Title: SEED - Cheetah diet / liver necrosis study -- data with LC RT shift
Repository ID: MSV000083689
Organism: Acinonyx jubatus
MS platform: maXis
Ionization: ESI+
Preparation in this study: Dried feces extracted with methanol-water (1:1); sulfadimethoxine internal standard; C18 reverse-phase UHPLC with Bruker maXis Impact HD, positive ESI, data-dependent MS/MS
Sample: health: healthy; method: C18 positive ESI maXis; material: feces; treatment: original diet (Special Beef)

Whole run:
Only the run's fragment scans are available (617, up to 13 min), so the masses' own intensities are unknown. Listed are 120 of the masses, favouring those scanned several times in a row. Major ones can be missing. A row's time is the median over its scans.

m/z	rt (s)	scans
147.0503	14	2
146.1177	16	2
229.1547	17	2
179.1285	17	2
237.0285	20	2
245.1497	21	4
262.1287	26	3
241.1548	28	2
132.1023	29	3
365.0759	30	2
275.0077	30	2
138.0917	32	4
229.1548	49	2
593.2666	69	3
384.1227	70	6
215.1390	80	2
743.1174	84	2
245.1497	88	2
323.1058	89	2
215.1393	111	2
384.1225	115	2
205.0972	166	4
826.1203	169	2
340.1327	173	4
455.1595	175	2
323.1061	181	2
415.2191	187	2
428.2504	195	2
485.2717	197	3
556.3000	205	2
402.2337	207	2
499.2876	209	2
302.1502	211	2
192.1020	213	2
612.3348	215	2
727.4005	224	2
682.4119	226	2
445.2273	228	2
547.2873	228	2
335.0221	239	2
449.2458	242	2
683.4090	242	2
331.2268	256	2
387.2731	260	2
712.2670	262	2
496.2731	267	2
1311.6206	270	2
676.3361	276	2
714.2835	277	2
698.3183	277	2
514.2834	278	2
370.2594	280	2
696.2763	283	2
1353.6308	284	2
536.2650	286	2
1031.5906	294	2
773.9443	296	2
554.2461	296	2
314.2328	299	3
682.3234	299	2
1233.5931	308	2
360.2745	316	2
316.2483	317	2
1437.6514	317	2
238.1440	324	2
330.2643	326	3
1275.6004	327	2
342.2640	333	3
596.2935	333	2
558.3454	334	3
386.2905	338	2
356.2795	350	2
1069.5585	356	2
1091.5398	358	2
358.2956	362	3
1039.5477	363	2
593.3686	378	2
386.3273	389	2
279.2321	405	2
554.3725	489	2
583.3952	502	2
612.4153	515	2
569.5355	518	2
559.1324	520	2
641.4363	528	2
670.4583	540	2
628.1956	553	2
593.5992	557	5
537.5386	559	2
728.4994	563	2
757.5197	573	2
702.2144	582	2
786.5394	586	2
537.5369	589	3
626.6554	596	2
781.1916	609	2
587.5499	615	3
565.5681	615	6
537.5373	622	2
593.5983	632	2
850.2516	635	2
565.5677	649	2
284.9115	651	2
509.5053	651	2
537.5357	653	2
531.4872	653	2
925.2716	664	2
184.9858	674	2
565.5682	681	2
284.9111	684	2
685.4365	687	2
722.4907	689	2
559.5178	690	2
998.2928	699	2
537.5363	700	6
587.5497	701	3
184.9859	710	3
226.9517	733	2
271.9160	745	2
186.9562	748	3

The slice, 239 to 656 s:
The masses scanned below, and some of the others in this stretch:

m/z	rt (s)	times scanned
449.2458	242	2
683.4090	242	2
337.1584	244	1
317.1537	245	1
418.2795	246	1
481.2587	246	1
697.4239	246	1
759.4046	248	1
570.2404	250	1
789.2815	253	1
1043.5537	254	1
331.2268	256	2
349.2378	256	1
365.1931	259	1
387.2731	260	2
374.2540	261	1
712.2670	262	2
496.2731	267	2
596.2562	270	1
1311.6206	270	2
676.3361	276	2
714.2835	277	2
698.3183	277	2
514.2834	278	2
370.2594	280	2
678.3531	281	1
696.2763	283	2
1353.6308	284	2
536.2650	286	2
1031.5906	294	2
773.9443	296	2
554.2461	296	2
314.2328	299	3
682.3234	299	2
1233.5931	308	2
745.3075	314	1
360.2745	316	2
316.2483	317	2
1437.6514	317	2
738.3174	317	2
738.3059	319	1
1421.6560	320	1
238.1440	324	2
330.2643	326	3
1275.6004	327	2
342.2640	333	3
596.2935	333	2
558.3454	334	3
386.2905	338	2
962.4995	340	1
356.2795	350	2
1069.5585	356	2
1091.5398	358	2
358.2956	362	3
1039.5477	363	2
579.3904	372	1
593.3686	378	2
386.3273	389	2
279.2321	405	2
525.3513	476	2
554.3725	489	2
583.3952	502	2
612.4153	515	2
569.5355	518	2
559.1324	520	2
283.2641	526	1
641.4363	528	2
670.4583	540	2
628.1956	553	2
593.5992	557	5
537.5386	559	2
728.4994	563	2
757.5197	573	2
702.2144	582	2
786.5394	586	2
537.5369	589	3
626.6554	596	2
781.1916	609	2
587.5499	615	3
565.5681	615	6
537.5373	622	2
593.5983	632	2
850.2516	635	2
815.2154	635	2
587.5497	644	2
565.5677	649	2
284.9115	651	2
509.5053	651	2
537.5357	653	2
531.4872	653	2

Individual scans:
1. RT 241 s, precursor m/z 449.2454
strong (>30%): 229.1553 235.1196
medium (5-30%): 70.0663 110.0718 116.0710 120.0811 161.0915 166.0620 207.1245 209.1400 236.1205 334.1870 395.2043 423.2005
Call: Probably not a sample metabolite as such: magnesium adduct ion, MgC17H37N4O8+.

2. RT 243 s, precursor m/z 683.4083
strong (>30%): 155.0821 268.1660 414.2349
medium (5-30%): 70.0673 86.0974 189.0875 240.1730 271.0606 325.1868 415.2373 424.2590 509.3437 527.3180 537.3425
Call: Ion C31H55N8O9+, likely [M+H]+ of C31H54N8O9; structure open. Likely class: Polypeptides.
Peaks:
509.3437 C24H49N2O9+ (C7H6N6 lost)
424.2590 C22H36N2O6+•
414.2349 C18H32N5O6+
271.0606 C15H11O5+
268.1660 C13H22N3O3+
189.0875 C7H13N2O4+
155.0821 C7H11N2O2+
86.0974 C5H12N+

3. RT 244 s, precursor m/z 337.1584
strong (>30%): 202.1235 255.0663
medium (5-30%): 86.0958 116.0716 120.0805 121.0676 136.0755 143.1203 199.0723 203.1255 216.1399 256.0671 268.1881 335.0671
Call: Low-mass fragments fit 136.0755 C8H10NO+. Formula: undetermined. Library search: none.

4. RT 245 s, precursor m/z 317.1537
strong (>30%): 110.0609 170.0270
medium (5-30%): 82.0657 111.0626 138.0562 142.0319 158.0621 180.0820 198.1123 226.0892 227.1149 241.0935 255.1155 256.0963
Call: Low-mass fragments fit 82.0657 C5H8N+. Formula: undetermined. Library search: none.

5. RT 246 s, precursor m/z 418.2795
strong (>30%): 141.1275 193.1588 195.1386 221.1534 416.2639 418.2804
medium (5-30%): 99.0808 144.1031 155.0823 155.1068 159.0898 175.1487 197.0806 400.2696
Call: Ion C21H40NO7+, likely [M+H]+ of C21H39NO7; structure open.
Peaks:
418.2804 C21H40NO7+ precursor
400.2696 C21H38NO6+ (H2O lost)
221.1534 C14H21O2+
197.0806 C10H13O4+
195.1386 C12H19O2+
193.1588 C13H21O+
175.1487 C13H19+
155.1068 C9H15O2+
144.1031 C7H14NO2+
141.1275 C9H17O+
99.0808 C6H11O+

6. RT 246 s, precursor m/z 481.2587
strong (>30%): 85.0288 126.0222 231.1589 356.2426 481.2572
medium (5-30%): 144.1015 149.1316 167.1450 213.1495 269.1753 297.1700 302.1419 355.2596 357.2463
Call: Ion C21H41N2O8S+, likely [M+H]+ of C21H40N2O8S; structure open. Likely class: Fatty Acyls.
Peaks:
481.2572 C21H41N2O8S+ precursor
355.2596 C19H35N2O4+ (C2H6O4S lost)
302.1419 C14H24NO4S+ (C7H17NO4 lost)
297.1700 C16H25O5+
269.1753 C15H25O4+
231.1589 C12H23O4+
213.1495 C12H21O3+
144.1015 C7H14NO2+
126.0222 C2H8NO3S+
85.0288 C4H5O2+
Ranked candidates for C21H40N2O8S [M+H]+:
C[N+](C)(C)CC(CC(=O)[O-])OC(=O)CCCCCCCCCCC(=O)NCCS(=O)(=O)O (in silico): 0.22
something else: 0.78

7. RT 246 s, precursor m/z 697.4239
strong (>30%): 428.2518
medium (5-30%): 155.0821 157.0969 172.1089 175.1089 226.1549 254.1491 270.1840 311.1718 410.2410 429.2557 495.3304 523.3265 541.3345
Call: Tentative composition C32H57N8O9+.
Peaks:
541.3345 C25H45N6O7+ (C7H12N2O2 lost)
495.3304 C24H43N6O5+
428.2518 C19H34N5O6+
410.2410 C19H32N5O5+
311.1718 C14H23N4O4+
254.1491 C10H18N6O2+•
226.1549 C11H20N3O2+
175.1089 C7H15N2O3+
172.1089 C7H14N3O2+
157.0969 C7H13N2O2+
155.0821 C7H11N2O2+

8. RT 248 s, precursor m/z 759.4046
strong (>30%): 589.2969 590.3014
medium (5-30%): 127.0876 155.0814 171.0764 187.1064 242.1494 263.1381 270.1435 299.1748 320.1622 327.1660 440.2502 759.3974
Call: Ion C36H55N8O10+, likely [M+H]+ of C36H54N8O10; structure open.
Peaks:
759.3974 C36H55N8O10+ precursor
589.2969 C23H41N8O10+ (C13H14 lost)
320.1622 C17H18N7+
299.1748 C16H21N5O+•
263.1381 C12H17N5O2+•
242.1494 C9H18N6O2+•
171.0764 C7H11N2O3+
155.0814 C7H11N2O2+
127.0876 C6H11N2O+

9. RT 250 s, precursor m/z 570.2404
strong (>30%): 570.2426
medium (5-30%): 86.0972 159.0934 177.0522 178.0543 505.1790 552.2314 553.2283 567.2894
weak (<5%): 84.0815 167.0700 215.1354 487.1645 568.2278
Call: Losses from the precursor: H2O to 552.2314. Formula: undetermined. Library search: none.

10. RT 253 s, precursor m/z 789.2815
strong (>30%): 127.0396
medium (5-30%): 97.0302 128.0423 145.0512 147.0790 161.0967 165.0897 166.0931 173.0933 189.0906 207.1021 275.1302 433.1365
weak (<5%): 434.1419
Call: Low-mass fragments fit 145.0512 C7H5N4+, 127.0396 C6H7O3+. Formula: undetermined. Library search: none.

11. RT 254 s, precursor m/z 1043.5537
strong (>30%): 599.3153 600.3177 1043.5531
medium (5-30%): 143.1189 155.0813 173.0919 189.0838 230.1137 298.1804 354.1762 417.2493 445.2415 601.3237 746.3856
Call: Low-mass fragments fit 173.0919 C7H13N2O3+, 155.0813 C7H11N2O2+. Formula: undetermined. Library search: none.

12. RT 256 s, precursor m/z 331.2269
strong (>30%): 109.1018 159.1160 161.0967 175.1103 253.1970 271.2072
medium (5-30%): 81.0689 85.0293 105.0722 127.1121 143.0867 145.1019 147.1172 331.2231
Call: The ion is C21H31O3+.
Peaks:
271.2072 C19H27O+ (C2H4O2 lost)
161.0967 C11H13O+ (C10H18O2 lost)
147.1172 C11H15+ (C10H16O3 lost)
145.1019 C11H13+ (C10H18O3 lost)
143.0867 C11H11+ (C10H20O3 lost)
127.1121 C8H15O+
109.1018 C8H13+
85.0293 C4H5O2+
Ranked candidates for C21H30O3 [M+H]+:
Dehydroepiandrosterone acetate, CC(=O)OC1CCC2(C)C(=CCC3C4CCC(=O)C4(C)CCC32)C1: 0.11
16,17-Epoxypregnenolone, CC(=O)C12OC1CC1C3CC=C4CC(O)CCC4(C)C3CCC12C: 0.09
CC(=O)OC1=CCC2C3CC=C4CC(O)CCC4(C)C3CCC12C: 0.03
something else: 0.77

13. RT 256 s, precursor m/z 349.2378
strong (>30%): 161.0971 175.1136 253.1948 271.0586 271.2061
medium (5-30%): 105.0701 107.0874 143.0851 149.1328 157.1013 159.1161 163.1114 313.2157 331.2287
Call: Ion C21H33O4+, likely [M+H]+ of C21H32O4; structure open. Likely class: Steroids and steroid derivatives.
Peaks:
271.2061 C19H27O+ (C2H6O3 lost)
253.1948 C19H25+
163.1114 C11H15O+ (C10H18O3 lost)
161.0971 C11H13O+ (C10H20O3 lost)
157.1013 C12H13+ (C9H20O4 lost)
149.1328 C11H17+
143.0851 C11H11+
105.0701 C8H9+
Ranked candidates for C21H32O4 [M+H]+:
CC(=O)C1(O)CCC2C3CCC4CC(O)CCC4(C)C3C(=O)CC21C: 0.44
Alfadolone, CC12CC(=O)C3C(CCC4CC(O)CCC43C)C1CCC2C(=O)CO: 0.30
CC(=O)C1(O)CCC2C3CC(=O)C4CC(O)CCC4(C)C3CCC21C: 0.06
something else: 0.20

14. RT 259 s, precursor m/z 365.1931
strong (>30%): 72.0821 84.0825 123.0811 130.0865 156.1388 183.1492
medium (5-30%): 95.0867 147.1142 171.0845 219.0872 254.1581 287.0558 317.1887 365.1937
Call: Ion C16H33N2O3S2+, likely [M+H]+ of C16H32N2O3S2; structure open. A better scan would help confirm this.
Peaks:
365.1937 C16H33N2O3S2+ precursor
254.1581 C14H24NOS+
219.0872 C10H19OS2+ (C6H14N2O2 lost)
183.1492 C10H19N2O+ (C6H14O2S2 lost)
171.0845 C9H15OS+ (C7H18N2O2S lost)
156.1388 C9H18NO+
130.0865 C6H12NO2+
123.0811 C8H11O+
Ranked candidates for C16H32N2O3S2 [M+H]+:
CSCCC(CCCCC(=O)NCCCCC(N)C(=O)O)SC (in silico): 0.13
something else: 0.87

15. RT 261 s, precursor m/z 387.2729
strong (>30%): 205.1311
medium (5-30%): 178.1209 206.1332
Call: The ion is C20H36N4NaO2+.
Peaks:
205.1311 C10H18N2NaO+ (C10H18N2O lost)
178.1209 C9H17NNaO+

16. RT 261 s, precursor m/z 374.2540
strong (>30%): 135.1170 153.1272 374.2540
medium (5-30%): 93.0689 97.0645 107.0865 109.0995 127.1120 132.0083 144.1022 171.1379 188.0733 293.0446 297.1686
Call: Ion C19H36NO6+, likely [M+H]+ of C19H35NO6; structure open.
Peaks:
374.2540 C19H36NO6+ precursor
171.1379 C10H19O2+
153.1272 C10H17O+
144.1022 C7H14NO2+
135.1170 C10H15+
127.1120 C8H15O+
107.0865 C8H11+
97.0645 C6H9O+
Ranked candidates for C19H35NO6 [M+H]+:
CCCCCC(O)C1CCC(CC(=O)OC(CC(=O)[O-])C[N+](C)(C)C)O1 (in silico): 0.12
something else: 0.88

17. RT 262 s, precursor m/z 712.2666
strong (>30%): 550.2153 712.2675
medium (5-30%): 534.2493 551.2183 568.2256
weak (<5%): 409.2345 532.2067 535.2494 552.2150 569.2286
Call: Losses from the precursor: C6H10O5 to 550.2153. Candidate ion formulas, none certain: C37H43N3NaO8S+, score 0.10. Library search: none.

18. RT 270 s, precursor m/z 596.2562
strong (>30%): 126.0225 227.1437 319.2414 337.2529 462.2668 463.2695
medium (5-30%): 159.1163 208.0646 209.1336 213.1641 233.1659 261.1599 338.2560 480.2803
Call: [M+H]+ of C26H45NO10S2; a weak lead is 3-Sulfocholyltaurine, CC(CCC(=O)NCCS(=O)(=O)O)C1CCC2C3C(O)CC4CC(OS(=O)(=O)O)CCC4(C)C3CC(O)C12C or something close to it. Likely class: Steroids and steroid derivatives.
Peaks:
480.2803 C22H42NO10+ (C4H4S2 lost)
337.2529 C24H33O+
227.1437 C16H19O+
213.1641 C16H21+
209.1336 C16H17+
208.0646 C7H14NO4S+
159.1163 C12H15+
126.0225 C2H8NO3S+
Ranked candidates for C26H45NO10S2 [M+H]+:
3-Sulfocholyltaurine, CC(CCC(=O)NCCS(=O)(=O)O)C1CCC2C3C(O)CC4CC(OS(=O)(=O)O)CCC4(C)C3CC(O)C12C: 0.40
CC(CCC(=O)NCCS(=O)(=O)O)C1CCC2C3C(OS(=O)(=O)O)CC4CC(O)CCC4(C)C3CC(O)C12C: 0.13
CC(CCC(=O)NCCS(=O)(=O)O)C1CCC2C3C(OS(=O)(=O)O)C(O)C4CC(O)CCC4(C)C3CCC12C: 0.06
something else: 0.41

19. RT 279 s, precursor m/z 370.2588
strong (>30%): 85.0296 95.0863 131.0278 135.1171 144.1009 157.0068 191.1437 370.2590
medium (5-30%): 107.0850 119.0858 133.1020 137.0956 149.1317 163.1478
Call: The ion is C20H36NO5+. A better scan would help confirm this.
Peaks:
370.2590 C20H36NO5+ precursor
191.1437 C13H19O+ (C7H17NO4 lost)
163.1478 C12H19+
137.0956 C9H13O+
135.1171 C10H15+
133.1020 C10H13+
119.0858 C9H11+
107.0850 C8H11+
95.0863 C7H11+

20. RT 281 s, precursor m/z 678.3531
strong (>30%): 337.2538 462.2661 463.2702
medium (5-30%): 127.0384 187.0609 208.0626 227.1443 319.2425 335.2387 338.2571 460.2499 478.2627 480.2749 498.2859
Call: [M+H]+ of C32H55NO12S; a weak lead is CC(CCC(=O)NCCS(=O)(=O)O)C1CCC2C3C(O)CC4CC(OC5OC(CO)C(O)C(O)C5O)CCC4(C)C3CC(O)C12C or something close to it. Likely class: Steroids and steroid derivatives.
Peaks:
498.2859 C29H40NO6+
480.2749 C29H38NO5+
337.2538 C24H33O+
335.2387 C24H31O+
319.2425 C24H31+
227.1443 C16H19O+
187.0609 C8H11O5+
127.0384 C6H7O3+
Ranked candidates for C32H55NO12S [M+H]+:
CC(CCC(=O)NCCS(=O)(=O)O)C1CCC2C3C(O)CC4CC(OC5OC(CO)C(O)C(O)C5O)CCC4(C)C3CC(O)C12C: 0.43
something else: 0.57

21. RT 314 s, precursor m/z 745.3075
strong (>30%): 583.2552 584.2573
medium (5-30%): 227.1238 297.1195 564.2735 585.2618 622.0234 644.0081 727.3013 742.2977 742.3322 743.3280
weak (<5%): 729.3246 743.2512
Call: Ion C39H45N4O11+, likely [M+H]+ of C39H44N4O11; structure open. Likely class: Tetrapyrroles and derivatives.
Peaks:
227.1238 C7H19N2O6+

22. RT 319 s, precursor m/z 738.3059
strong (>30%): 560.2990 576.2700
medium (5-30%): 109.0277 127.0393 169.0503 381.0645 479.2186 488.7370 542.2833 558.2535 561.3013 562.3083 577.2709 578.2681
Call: Low-mass fragments fit 169.0503 C8H9O4+, 127.0393 C6H7O3+. Candidate ion formulas, none certain: C38H48N3O10S+, score 0.12. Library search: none.

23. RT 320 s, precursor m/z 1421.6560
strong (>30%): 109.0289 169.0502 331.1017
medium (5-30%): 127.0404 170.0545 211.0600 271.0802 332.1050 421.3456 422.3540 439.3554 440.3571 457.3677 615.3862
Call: Low-mass fragments fit 169.0502 C8H9O4+, 109.0289 C6H5O2+. Formula: undetermined. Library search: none.

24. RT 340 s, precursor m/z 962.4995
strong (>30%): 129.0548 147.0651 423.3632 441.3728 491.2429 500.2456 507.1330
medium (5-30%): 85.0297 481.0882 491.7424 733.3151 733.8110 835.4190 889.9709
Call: Low-mass fragments fit 129.0548 C6H9O3+. Formula: undetermined. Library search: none.

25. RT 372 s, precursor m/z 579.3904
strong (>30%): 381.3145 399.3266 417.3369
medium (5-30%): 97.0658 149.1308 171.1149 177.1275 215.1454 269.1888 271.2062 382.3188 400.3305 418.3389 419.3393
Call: The ion is C33H55O8+. A better scan would help confirm this.
Peaks:
417.3369 C27H45O3+ (C6H10O5 lost)
399.3266 C27H43O2+ (C6H12O6 lost)
271.2062 C19H27O+
177.1275 C12H17O+
97.0658 C6H9O+

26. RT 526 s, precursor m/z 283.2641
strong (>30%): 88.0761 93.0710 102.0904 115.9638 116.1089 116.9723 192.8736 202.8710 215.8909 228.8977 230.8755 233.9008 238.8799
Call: The ion is C18H35O2+. A better scan would help confirm this. Some main peaks are unassigned, so the spectrum may be mixed.

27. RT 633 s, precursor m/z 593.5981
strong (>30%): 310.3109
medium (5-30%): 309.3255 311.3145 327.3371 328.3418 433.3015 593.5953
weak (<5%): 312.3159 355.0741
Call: Likely CCCCCCCCCCCCCCCCCC(=O)NCCNC(=O)CCCCCCCCCCCCCCCCC or a close isomer (C38H76N2O2, [M+H]+). Likely class: Fatty Acyls.
Peaks:
593.5953 C38H77N2O2+ precursor
327.3371 C20H43N2O+
310.3109 C20H40NO+

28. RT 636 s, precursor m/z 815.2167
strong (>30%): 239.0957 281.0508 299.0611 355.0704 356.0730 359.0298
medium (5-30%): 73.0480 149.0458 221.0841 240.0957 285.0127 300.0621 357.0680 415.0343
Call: Low-mass fragments fit 149.0458 C6H5N4O+. Formula: undetermined. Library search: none.

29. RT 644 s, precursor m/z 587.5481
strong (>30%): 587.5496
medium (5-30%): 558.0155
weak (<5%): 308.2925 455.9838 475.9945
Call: The ion is C36H72N2NaO2+. This ion alone may not settle the call.

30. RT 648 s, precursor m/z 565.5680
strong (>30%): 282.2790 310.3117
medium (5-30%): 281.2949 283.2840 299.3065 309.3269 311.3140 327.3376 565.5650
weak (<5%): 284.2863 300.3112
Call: Likely N-[2-(hexadecanoylamino)ethyl]octadecanamide, CCCCCCCCCCCCCCCCCC(=O)NCCNC(=O)CCCCCCCCCCCCCCC or a close isomer (C36H72N2O2, [M+H]+). Likely class: Fatty Acyls.
Peaks:
565.5650 C36H73N2O2+ precursor
327.3376 C20H43N2O+
310.3117 C20H40NO+
309.3269 C20H41N2+
299.3065 C18H39N2O+
282.2790 C18H36NO+
281.2949 C18H37N2+

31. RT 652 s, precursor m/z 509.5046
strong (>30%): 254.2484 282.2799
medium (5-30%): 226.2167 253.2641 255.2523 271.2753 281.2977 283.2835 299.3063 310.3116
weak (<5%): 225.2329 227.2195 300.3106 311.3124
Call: [M+H]+ of C32H64N2O2; a weak lead is N-[2-(tetradecanoylamino)ethyl]hexadecanamide, CCCCCCCCCCCCCCCC(=O)NCCNC(=O)CCCCCCCCCCCCC or something close to it. Likely class: Fatty Acyls.
Peaks:
310.3116 C20H40NO+ (C12H25NO lost)
299.3063 C18H39N2O+
282.2799 C18H36NO+
271.2753 C16H35N2O+
254.2484 C16H32NO+
253.2641 C16H33N2+
226.2167 C14H28NO+

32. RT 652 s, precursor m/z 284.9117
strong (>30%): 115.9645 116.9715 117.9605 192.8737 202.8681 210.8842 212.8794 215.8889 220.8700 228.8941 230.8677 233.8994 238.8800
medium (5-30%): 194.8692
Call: Likely inorganic or metal-containing ion.

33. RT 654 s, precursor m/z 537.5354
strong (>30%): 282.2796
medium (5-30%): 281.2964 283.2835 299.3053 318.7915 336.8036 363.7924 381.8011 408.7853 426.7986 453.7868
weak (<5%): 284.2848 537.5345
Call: [M+H]+ of C34H68N2O2; a weak lead is N-[2-(hexadecanoylamino)ethyl]hexadecanamide, CCCCCCCCCCCCCCCC(=O)NCCNC(=O)CCCCCCCCCCCCCCC or something close to it. Likely class: Fatty Acyls.
Peaks:
537.5345 C34H69N2O2+ precursor
299.3053 C18H39N2O+
282.2796 C18H36NO+
281.2964 C18H37N2+

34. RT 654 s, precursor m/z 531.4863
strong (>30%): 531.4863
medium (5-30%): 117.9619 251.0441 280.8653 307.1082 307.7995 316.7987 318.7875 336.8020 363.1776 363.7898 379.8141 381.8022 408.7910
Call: Comes out with scan 31, and the two masses fit one molecule, C32H64N2O2, as [M+H]+ there and [M+Na]+ here. So this ion is probably C32H64N2NaO2+.

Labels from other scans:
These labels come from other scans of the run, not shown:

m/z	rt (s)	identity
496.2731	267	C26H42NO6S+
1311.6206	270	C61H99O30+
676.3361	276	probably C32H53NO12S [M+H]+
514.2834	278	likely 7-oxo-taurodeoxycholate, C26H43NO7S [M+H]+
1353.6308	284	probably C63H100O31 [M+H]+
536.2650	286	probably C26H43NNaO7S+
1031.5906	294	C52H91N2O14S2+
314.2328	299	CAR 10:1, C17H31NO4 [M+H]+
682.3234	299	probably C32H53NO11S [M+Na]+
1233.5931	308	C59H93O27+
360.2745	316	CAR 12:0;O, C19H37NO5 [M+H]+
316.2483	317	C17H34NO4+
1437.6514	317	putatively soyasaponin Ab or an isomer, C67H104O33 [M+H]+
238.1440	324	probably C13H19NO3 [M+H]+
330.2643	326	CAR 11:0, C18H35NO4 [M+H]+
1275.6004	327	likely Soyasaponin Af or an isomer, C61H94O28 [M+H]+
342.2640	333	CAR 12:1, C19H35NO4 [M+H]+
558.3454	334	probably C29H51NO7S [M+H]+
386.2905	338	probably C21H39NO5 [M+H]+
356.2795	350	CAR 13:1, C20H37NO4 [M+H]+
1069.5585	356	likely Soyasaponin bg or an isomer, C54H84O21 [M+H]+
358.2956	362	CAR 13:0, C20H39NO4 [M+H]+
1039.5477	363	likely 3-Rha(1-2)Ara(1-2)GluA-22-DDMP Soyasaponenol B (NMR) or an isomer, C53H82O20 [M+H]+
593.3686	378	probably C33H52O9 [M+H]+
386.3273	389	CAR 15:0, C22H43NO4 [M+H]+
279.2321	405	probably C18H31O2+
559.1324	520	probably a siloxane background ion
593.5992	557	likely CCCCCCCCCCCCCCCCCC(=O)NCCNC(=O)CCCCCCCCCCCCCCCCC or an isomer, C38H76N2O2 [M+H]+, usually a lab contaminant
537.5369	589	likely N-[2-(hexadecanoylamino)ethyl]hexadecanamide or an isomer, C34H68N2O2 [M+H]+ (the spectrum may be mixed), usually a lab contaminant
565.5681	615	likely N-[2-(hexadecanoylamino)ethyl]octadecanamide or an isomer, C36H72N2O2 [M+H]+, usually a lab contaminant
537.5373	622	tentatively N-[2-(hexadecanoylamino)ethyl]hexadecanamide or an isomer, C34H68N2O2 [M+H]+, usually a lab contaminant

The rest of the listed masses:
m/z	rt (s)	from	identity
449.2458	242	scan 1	probably a magnesium adduct ion
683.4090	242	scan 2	probably C31H54N8O9 [M+H]+
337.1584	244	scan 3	unknown
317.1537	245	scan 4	unknown
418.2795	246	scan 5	probably C21H39NO7 [M+H]+
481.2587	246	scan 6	probably C21H40N2O8S [M+H]+
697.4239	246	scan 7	tentatively C32H57N8O9+
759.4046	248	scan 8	probably C36H54N8O10 [M+H]+
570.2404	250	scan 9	unknown
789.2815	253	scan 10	unknown
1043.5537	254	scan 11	unknown
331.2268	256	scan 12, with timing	probably [M+H-H2O]+ of the molecule that gives 349.2378 (C21H32O4)
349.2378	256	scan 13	probably C21H32O4 [M+H]+
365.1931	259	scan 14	probably C16H32N2O3S2 [M+H]+
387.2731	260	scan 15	C20H36N4NaO2+
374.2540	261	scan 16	probably C19H35NO6 [M+H]+
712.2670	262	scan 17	unknown
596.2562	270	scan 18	tentatively 3-Sulfocholyltaurine or an isomer, C26H45NO10S2 [M+H]+
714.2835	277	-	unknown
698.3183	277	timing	probably [M+Na]+ of the molecule that gives 676.3361 (C32H53NO12S)
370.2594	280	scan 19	probably C20H36NO5+
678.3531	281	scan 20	tentatively CC(CCC(=O)NCCS(=O)(=O)O)C1CCC2C3C(O)CC4CC(OC5OC(CO)C(O)C(O)C5O)CCC4(C)C3CC(O)C12C or an isomer, C32H55NO12S [M+H]+
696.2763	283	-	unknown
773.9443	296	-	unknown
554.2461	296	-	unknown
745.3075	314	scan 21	probably C39H44N4O11 [M+H]+
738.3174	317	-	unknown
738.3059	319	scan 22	unknown
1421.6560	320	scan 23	unknown
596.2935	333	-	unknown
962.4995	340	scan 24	unknown
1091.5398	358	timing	probably [M+Na]+ of the molecule that gives 1069.5585 (likely Soyasaponin bg or an isomer)
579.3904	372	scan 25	probably C33H55O8+
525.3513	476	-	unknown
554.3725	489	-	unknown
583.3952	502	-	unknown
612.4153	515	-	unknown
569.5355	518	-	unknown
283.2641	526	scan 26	probably C18H35O2+ (the spectrum may be mixed)
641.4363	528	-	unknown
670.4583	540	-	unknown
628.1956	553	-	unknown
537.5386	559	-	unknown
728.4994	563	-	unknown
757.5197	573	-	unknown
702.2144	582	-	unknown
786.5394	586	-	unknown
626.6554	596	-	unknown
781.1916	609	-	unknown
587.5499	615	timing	probably [M+Na]+ of the molecule that gives 565.5681 (likely N-[2-(hexadecanoylamino)ethyl]octadecanamide or an isomer), usually a lab contaminant
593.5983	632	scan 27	likely CCCCCCCCCCCCCCCCCC(=O)NCCNC(=O)CCCCCCCCCCCCCCCCC or an isomer, C38H76N2O2 [M+H]+, usually a lab contaminant
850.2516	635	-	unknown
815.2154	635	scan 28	unknown
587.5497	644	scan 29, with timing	probably [M+Na]+ of the molecule that gives 565.5677 (likely N-[2-(hexadecanoylamino)ethyl]octadecanamide or an isomer), usually a lab contaminant
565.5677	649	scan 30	likely N-[2-(hexadecanoylamino)ethyl]octadecanamide or an isomer, C36H72N2O2 [M+H]+, usually a lab contaminant
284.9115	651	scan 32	probably an inorganic or metal-containing ion
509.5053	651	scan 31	tentatively N-[2-(tetradecanoylamino)ethyl]hexadecanamide or an isomer, C32H64N2O2 [M+H]+, usually a lab contaminant
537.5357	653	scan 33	tentatively N-[2-(hexadecanoylamino)ethyl]hexadecanamide or an isomer, C34H68N2O2 [M+H]+, usually a lab contaminant
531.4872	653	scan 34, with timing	probably [M+Na]+ of the molecule that gives 509.5053 (C32H64N2O2), usually a lab contaminant

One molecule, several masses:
- At 256 s, 2 masses probably come from one molecule, C21H32O4: 349.2378 [M+H]+ and 331.2268 [M+H-H2O]+.
- At 276 s, 2 masses probably come from one molecule, C32H53NO12S: 676.3361 [M+H]+ and 698.3183 [M+Na]+.
- At 356 s, 2 masses probably come from one molecule, likely Soyasaponin bg or an isomer (C54H84O21): 1069.5585 [M+H]+ and 1091.5398 [M+Na]+.
- At 615 s, 2 masses probably come from one molecule, likely N-[2-(hexadecanoylamino)ethyl]octadecanamide or an isomer (C36H72N2O2), usually a lab contaminant: 565.5681 [M+H]+ and 587.5499 [M+Na]+.
- At 649 s, 2 masses probably come from one molecule, likely N-[2-(hexadecanoylamino)ethyl]octadecanamide or an isomer (C36H72N2O2), usually a lab contaminant: 565.5677 [M+H]+ and 587.5497 [M+Na]+.
- At 651 s, 2 masses probably come from one molecule, tentatively N-[2-(tetradecanoylamino)ethyl]hexadecanamide or an isomer (C32H64N2O2), usually a lab contaminant: 509.5053 [M+H]+ and 531.4872 [M+Na]+.